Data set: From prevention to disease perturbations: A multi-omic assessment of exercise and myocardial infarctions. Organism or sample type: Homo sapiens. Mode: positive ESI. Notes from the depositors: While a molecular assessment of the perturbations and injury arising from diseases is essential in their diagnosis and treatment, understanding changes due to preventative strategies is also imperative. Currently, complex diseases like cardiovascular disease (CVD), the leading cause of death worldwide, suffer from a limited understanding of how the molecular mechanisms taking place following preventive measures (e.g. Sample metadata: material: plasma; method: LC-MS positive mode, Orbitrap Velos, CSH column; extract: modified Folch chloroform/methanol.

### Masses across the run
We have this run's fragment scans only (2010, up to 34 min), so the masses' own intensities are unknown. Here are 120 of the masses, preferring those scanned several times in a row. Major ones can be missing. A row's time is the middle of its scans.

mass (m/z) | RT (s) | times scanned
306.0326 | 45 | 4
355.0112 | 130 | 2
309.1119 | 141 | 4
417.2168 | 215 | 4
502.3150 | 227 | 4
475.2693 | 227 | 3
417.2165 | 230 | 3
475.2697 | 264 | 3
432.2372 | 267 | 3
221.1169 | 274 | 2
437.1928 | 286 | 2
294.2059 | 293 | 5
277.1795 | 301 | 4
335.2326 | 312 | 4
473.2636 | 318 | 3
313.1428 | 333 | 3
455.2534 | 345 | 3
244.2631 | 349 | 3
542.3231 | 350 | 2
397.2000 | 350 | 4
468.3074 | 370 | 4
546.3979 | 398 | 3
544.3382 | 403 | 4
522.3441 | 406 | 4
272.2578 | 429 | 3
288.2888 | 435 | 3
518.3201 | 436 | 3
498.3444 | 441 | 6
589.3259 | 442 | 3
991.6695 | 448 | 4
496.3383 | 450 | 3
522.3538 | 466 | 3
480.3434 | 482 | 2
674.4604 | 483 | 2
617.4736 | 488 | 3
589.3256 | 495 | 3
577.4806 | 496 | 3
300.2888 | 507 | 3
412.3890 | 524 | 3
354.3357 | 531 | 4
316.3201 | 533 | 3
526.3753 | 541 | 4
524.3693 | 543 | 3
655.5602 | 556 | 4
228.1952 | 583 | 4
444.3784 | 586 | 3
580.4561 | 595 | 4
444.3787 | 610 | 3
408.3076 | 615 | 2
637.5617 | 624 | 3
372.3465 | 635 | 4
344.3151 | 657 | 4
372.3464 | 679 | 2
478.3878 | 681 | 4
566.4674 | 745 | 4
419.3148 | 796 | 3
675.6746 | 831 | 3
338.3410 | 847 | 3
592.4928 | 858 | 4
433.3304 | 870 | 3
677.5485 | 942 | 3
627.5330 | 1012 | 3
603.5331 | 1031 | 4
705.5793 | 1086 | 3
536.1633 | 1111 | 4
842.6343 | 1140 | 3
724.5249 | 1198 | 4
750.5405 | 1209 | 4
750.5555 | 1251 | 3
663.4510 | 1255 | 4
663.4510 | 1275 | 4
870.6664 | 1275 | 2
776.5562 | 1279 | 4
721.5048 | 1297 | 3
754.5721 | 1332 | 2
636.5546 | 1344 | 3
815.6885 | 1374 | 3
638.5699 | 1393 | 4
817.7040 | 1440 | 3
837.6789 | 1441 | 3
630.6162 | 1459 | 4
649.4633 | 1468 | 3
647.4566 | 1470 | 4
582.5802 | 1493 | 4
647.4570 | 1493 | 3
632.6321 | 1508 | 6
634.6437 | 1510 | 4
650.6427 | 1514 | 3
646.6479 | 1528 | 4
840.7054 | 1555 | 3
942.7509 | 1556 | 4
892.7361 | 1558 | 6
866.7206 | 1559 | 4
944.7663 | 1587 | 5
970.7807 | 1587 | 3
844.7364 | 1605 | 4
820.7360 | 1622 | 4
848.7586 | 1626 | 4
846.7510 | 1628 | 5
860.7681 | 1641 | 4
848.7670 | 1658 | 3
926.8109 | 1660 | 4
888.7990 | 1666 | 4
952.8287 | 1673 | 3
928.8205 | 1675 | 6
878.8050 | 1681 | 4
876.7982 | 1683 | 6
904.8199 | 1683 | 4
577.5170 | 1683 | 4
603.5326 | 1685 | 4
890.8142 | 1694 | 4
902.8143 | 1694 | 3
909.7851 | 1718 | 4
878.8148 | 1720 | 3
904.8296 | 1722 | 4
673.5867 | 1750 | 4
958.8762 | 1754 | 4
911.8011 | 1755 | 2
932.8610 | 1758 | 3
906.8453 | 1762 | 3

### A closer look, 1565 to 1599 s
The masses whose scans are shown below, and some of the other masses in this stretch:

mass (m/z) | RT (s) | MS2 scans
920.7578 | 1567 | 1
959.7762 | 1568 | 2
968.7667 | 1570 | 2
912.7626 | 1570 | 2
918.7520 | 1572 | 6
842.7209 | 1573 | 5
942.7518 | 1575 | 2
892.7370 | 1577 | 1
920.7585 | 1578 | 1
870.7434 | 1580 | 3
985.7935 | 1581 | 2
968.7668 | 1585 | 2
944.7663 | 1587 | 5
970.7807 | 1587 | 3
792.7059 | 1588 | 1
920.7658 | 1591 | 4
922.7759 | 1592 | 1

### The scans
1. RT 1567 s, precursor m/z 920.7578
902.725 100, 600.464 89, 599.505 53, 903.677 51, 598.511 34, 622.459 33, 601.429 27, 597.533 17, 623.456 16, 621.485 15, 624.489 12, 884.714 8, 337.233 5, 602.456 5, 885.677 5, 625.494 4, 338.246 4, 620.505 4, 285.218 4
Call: Best ion formula, uncertain: C59H100NO6+. The selected precursor is its M+2 isotope peak.

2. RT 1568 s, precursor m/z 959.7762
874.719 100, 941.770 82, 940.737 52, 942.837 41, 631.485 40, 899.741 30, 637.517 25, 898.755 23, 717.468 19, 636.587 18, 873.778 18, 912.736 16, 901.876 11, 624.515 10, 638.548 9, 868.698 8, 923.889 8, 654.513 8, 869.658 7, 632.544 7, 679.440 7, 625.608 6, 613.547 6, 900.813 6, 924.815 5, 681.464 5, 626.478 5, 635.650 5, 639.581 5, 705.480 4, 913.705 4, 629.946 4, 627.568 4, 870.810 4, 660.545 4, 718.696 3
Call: Best ion formula, uncertain: C54H108N2O9P+.

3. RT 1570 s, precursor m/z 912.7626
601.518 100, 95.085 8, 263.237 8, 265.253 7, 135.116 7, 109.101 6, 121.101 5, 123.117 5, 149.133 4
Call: Best ion formula, uncertain: C57H102NO7+.
Peak formulas, by exact mass: 95.085 C7H11+; 109.101 C8H13+; 121.101 C9H13+; 123.117 C9H15+; 135.116 C10H15+; 263.237 C18H31O+; 265.253 C18H33O+; 601.518 C39H69O4+

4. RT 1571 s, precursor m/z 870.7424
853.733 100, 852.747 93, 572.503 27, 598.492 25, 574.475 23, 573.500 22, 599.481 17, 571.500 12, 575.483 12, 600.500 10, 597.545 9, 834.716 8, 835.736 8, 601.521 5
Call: Best ion formula, uncertain: C55H98NO6+. The selected precursor is its M+2 isotope peak.

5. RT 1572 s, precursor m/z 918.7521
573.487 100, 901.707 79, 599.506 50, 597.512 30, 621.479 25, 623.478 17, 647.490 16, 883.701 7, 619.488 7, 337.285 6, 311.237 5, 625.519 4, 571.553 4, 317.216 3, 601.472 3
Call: The ion is C59H100NO6+. Likely class: Glycerolipids.
Peak formulas, by exact mass: 311.237 C22H31O+; 573.487 C37H65O4+; 597.512 C39H67NO3+•; 599.506 C42H65NO+•; 625.519 C41H69O4+; 647.490 C42H65NO4+•

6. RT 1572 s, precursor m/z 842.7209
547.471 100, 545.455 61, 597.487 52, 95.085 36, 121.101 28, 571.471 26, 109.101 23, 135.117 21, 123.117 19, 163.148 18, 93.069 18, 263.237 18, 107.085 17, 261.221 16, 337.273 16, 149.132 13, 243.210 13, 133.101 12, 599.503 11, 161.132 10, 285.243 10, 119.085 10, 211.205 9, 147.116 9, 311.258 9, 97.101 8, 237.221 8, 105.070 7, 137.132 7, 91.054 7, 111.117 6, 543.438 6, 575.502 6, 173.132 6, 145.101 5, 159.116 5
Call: triacylglycerol; TG 50:5; C53H92O6; [M+NH4]+.
Peak formulas, by exact mass: 91.054 C7H7+; 93.069 C7H9+; 95.085 C7H11+; 97.101 C7H13+; 105.070 C8H9+; 107.085 C8H11+; 109.101 C8H13+; 111.117 C8H15+; 119.085 C9H11+; 121.101 C9H13+; 123.117 C9H15+; 133.101 C10H13+; 135.117 C10H15+; 137.132 C10H17+; 145.101 C11H13+; 147.116 C11H15+; 149.132 C11H17+; 159.116 C12H15+; 161.132 C12H17+; 163.148 C12H19+; 173.132 C13H17+; 211.205 C14H27O+; 237.221 C16H29O+; 243.210 C18H27+; 261.221 C18H29O+; 263.237 C18H31O+; 285.243 C17H33O3+; 311.258 C19H35O3+; 337.273 C21H37O3+; 543.438 C35H59O4+; 545.455 C35H61O4+; 547.471 C35H63O4+; 571.471 C37H63O4+; 575.502 C37H67O4+; 597.487 C39H65O4+; 599.503 C39H67O4+

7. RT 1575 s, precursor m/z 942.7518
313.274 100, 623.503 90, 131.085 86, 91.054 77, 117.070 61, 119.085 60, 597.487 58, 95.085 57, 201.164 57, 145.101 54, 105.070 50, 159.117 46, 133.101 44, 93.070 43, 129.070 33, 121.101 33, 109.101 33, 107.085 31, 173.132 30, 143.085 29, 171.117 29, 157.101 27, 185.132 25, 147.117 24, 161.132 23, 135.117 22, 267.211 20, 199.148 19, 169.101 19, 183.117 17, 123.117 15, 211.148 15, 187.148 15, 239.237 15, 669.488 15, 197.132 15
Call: Level 3: TG 58:11 | C61H96O6 | [M+NH4]+. Sum composition; the individual chains are not resolved.
Peak formulas, by exact mass: 91.054 C7H7+; 93.070 C7H9+; 95.085 C7H11+; 105.070 C8H9+; 107.085 C8H11+; 109.101 C8H13+; 117.070 C9H9+; 119.085 C9H11+; 121.101 C9H13+; 123.117 C9H15+; 129.070 C10H9+; 131.085 C10H11+; 133.101 C10H13+; 135.117 C10H15+; 143.085 C11H11+; 145.101 C11H13+; 147.117 C11H15+; 157.101 C12H13+; 159.117 C12H15+; 161.132 C12H17+; 169.101 C13H13+; 171.117 C13H15+; 173.132 C13H17+; 183.117 C14H15+; 185.132 C14H17+; 187.148 C14H19+; 197.132 C15H17+; 199.148 C15H19+; 201.164 C15H21+; 211.148 C16H19+; 239.237 C16H31O+; 267.211 C20H27+; 313.274 C19H37O3+; 597.487 C39H65O4+; 623.503 C41H67O4+; 669.488 C45H65O4+

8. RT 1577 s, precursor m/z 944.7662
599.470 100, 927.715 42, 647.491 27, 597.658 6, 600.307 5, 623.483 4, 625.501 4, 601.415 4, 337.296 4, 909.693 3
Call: Best ion formula, uncertain: C61H102NO6+.
Peak formulas, by exact mass: 599.470 C41H61NO2+•; 647.491 C42H65NO4+•

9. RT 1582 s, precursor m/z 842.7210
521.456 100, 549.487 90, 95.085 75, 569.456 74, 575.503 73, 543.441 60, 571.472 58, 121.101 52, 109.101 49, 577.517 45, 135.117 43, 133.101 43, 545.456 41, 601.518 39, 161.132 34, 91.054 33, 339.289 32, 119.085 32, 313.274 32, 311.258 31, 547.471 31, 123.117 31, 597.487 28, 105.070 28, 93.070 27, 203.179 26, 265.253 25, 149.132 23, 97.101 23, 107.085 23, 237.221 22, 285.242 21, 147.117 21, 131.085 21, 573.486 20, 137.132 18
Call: triacylglycerol; TG 50:5; C53H92O6; [M+NH4]+. Only the total of carbons and double bonds is known.
Peak formulas, by exact mass: 91.054 C7H7+; 93.070 C7H9+; 95.085 C7H11+; 97.101 C7H13+; 105.070 C8H9+; 107.085 C8H11+; 109.101 C8H13+; 119.085 C9H11+; 121.101 C9H13+; 123.117 C9H15+; 131.085 C10H11+; 133.101 C10H13+; 135.117 C10H15+; 137.132 C10H17+; 147.117 C11H15+; 149.132 C11H17+; 161.132 C12H17+; 203.179 C15H23+; 237.221 C16H29O+; 265.253 C18H33O+; 285.242 C17H33O3+; 311.258 C19H35O3+; 313.274 C19H37O3+; 339.289 C21H39O3+; 521.456 C33H61O4+; 543.441 C35H59O4+; 545.456 C35H61O4+; 547.471 C35H63O4+; 549.487 C35H65O4+; 569.456 C37H61O4+; 571.472 C37H63O4+; 573.486 C37H65O4+; 575.503 C37H67O4+; 577.517 C37H69O4+; 597.487 C39H65O4+; 601.518 C39H69O4+

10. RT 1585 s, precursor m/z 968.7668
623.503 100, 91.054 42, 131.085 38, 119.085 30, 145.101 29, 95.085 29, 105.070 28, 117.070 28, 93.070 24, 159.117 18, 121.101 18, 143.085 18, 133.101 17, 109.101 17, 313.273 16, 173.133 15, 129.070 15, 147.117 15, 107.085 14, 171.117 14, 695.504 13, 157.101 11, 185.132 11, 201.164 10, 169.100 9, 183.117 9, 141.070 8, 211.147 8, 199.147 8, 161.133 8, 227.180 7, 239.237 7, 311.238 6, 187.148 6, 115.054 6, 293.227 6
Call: [M+NH4]+ of TG 60:12, C63H98O6 (rule-based lipid annotation). Only the total of carbons and double bonds is known.
Peak formulas, by exact mass: 91.054 C7H7+; 93.070 C7H9+; 95.085 C7H11+; 105.070 C8H9+; 107.085 C8H11+; 109.101 C8H13+; 115.054 C9H7+; 117.070 C9H9+; 119.085 C9H11+; 121.101 C9H13+; 129.070 C10H9+; 131.085 C10H11+; 133.101 C10H13+; 141.070 C11H9+; 143.085 C11H11+; 145.101 C11H13+; 147.117 C11H15+; 157.101 C12H13+; 159.117 C12H15+; 161.133 C12H17+; 169.100 C13H13+; 171.117 C13H15+; 173.133 C13H17+; 183.117 C14H15+; 185.132 C14H17+; 187.148 C14H19+; 199.147 C15H19+; 201.164 C15H21+; 211.147 C16H19+; 227.180 C17H23+; 239.237 C16H31O+; 293.227 C22H29+; 313.273 C19H37O3+; 623.503 C41H67O4+; 695.504 C47H67O4+

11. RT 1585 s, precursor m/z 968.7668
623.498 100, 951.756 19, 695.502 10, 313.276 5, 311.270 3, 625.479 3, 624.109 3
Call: triacylglycerol; TG 60:12; C63H98O6; [M+NH4]+. Sum composition; the individual chains are not resolved.
Peak formulas, by exact mass: 695.502 C47H67O4+

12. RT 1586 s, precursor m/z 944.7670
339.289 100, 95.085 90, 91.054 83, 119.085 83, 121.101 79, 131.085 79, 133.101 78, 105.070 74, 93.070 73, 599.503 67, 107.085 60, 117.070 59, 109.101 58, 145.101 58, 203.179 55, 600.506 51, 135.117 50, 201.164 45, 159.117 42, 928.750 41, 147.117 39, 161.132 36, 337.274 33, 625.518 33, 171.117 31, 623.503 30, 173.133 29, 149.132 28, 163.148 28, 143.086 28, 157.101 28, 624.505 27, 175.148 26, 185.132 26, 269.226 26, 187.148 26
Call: Lipid: TG 58:10 (C61H98O6, [M+NH4]+). Only the total of carbons and double bonds is known.
Peak formulas, by exact mass: 91.054 C7H7+; 93.070 C7H9+; 95.085 C7H11+; 105.070 C8H9+; 107.085 C8H11+; 109.101 C8H13+; 117.070 C9H9+; 119.085 C9H11+; 121.101 C9H13+; 131.085 C10H11+; 133.101 C10H13+; 135.117 C10H15+; 143.086 C11H11+; 145.101 C11H13+; 147.117 C11H15+; 149.132 C11H17+; 157.101 C12H13+; 159.117 C12H15+; 161.132 C12H17+; 163.148 C12H19+; 171.117 C13H15+; 173.133 C13H17+; 175.148 C13H19+; 185.132 C14H17+; 187.148 C14H19+; 201.164 C15H21+; 203.179 C15H23+; 269.226 C20H29+; 337.274 C21H37O3+; 339.289 C21H39O3+; 599.503 C39H67O4+; 623.503 C41H67O4+; 625.518 C41H69O4+; 928.750 C61H100O6+•

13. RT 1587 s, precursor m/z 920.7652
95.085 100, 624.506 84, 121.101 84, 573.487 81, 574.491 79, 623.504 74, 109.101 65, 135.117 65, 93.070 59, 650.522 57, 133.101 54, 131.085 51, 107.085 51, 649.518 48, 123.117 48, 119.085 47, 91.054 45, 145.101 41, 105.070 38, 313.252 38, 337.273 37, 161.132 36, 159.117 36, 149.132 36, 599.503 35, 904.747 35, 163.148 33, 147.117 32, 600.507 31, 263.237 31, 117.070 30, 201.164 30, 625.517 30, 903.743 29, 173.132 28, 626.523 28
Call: [M+NH4]+ of TG 56:8, C59H98O6 (rule-based lipid annotation).
Peak formulas, by exact mass: 91.054 C7H7+; 93.070 C7H9+; 95.085 C7H11+; 105.070 C8H9+; 107.085 C8H11+; 109.101 C8H13+; 117.070 C9H9+; 119.085 C9H11+; 121.101 C9H13+; 123.117 C9H15+; 131.085 C10H11+; 133.101 C10H13+; 135.117 C10H15+; 145.101 C11H13+; 147.117 C11H15+; 149.132 C11H17+; 159.117 C12H15+; 161.132 C12H17+; 163.148 C12H19+; 173.132 C13H17+; 201.164 C15H21+; 263.237 C18H31O+; 313.252 C22H33O+; 337.273 C21H37O3+; 573.487 C37H65O4+; 599.503 C39H67O4+; 623.504 C41H67O4+; 625.517 C41H69O4+; 649.518 C43H69O4+; 903.743 C59H99O6+; 904.747 C59H100O6+•

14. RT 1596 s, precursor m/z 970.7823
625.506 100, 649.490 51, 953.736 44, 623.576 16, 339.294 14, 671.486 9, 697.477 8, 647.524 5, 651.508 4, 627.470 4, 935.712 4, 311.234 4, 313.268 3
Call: The ion is C63H104NO6+.
Peak formulas, by exact mass: 623.576 C43H75O2+; 625.506 C40H67NO4+•; 647.524 C40H71O6+

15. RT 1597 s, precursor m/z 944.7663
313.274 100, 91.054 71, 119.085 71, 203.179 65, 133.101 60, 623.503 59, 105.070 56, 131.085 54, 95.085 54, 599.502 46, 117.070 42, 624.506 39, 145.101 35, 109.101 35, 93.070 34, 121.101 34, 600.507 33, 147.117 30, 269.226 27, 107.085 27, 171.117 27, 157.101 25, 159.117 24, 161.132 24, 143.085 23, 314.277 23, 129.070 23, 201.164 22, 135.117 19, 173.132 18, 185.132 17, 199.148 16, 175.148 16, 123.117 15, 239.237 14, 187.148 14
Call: Lipid: TG 58:10 (C61H98O6, [M+NH4]+). Only the total of carbons and double bonds is known.
Peak formulas, by exact mass: 91.054 C7H7+; 93.070 C7H9+; 95.085 C7H11+; 105.070 C8H9+; 107.085 C8H11+; 109.101 C8H13+; 117.070 C9H9+; 119.085 C9H11+; 121.101 C9H13+; 123.117 C9H15+; 129.070 C10H9+; 131.085 C10H11+; 133.101 C10H13+; 135.117 C10H15+; 143.085 C11H11+; 145.101 C11H13+; 147.117 C11H15+; 157.101 C12H13+; 159.117 C12H15+; 161.132 C12H17+; 171.117 C13H15+; 173.132 C13H17+; 175.148 C13H19+; 185.132 C14H17+; 187.148 C14H19+; 199.148 C15H19+; 201.164 C15H21+; 203.179 C15H23+; 239.237 C16H31O+; 269.226 C20H29+; 313.274 C19H37O3+; 599.502 C39H67O4+; 623.503 C41H67O4+

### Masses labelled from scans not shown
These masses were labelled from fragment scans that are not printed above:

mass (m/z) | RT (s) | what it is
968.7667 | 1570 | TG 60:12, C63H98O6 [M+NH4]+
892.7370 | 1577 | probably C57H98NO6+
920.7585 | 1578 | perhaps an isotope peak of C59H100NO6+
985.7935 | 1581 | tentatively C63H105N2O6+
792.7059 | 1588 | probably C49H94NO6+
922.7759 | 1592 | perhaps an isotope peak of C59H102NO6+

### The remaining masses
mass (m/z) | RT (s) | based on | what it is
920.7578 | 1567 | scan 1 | perhaps an isotope peak of C59H100NO6+
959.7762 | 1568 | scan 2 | tentatively C54H108N2O9P+
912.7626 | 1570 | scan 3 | tentatively C57H102NO7+
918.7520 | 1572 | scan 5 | C59H100NO6+
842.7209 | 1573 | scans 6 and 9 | TG 50:5, C53H92O6 [M+NH4]+
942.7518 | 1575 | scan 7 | TG 58:11, C61H96O6 [M+NH4]+
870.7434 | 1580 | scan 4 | perhaps an isotope peak of C55H98NO6+
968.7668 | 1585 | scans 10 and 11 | TG 60:12, C63H98O6 [M+NH4]+
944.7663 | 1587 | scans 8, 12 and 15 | TG 58:10, C61H98O6 [M+NH4]+
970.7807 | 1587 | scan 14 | C63H104NO6+
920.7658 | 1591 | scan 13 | TG 56:8, C59H98O6 [M+NH4]+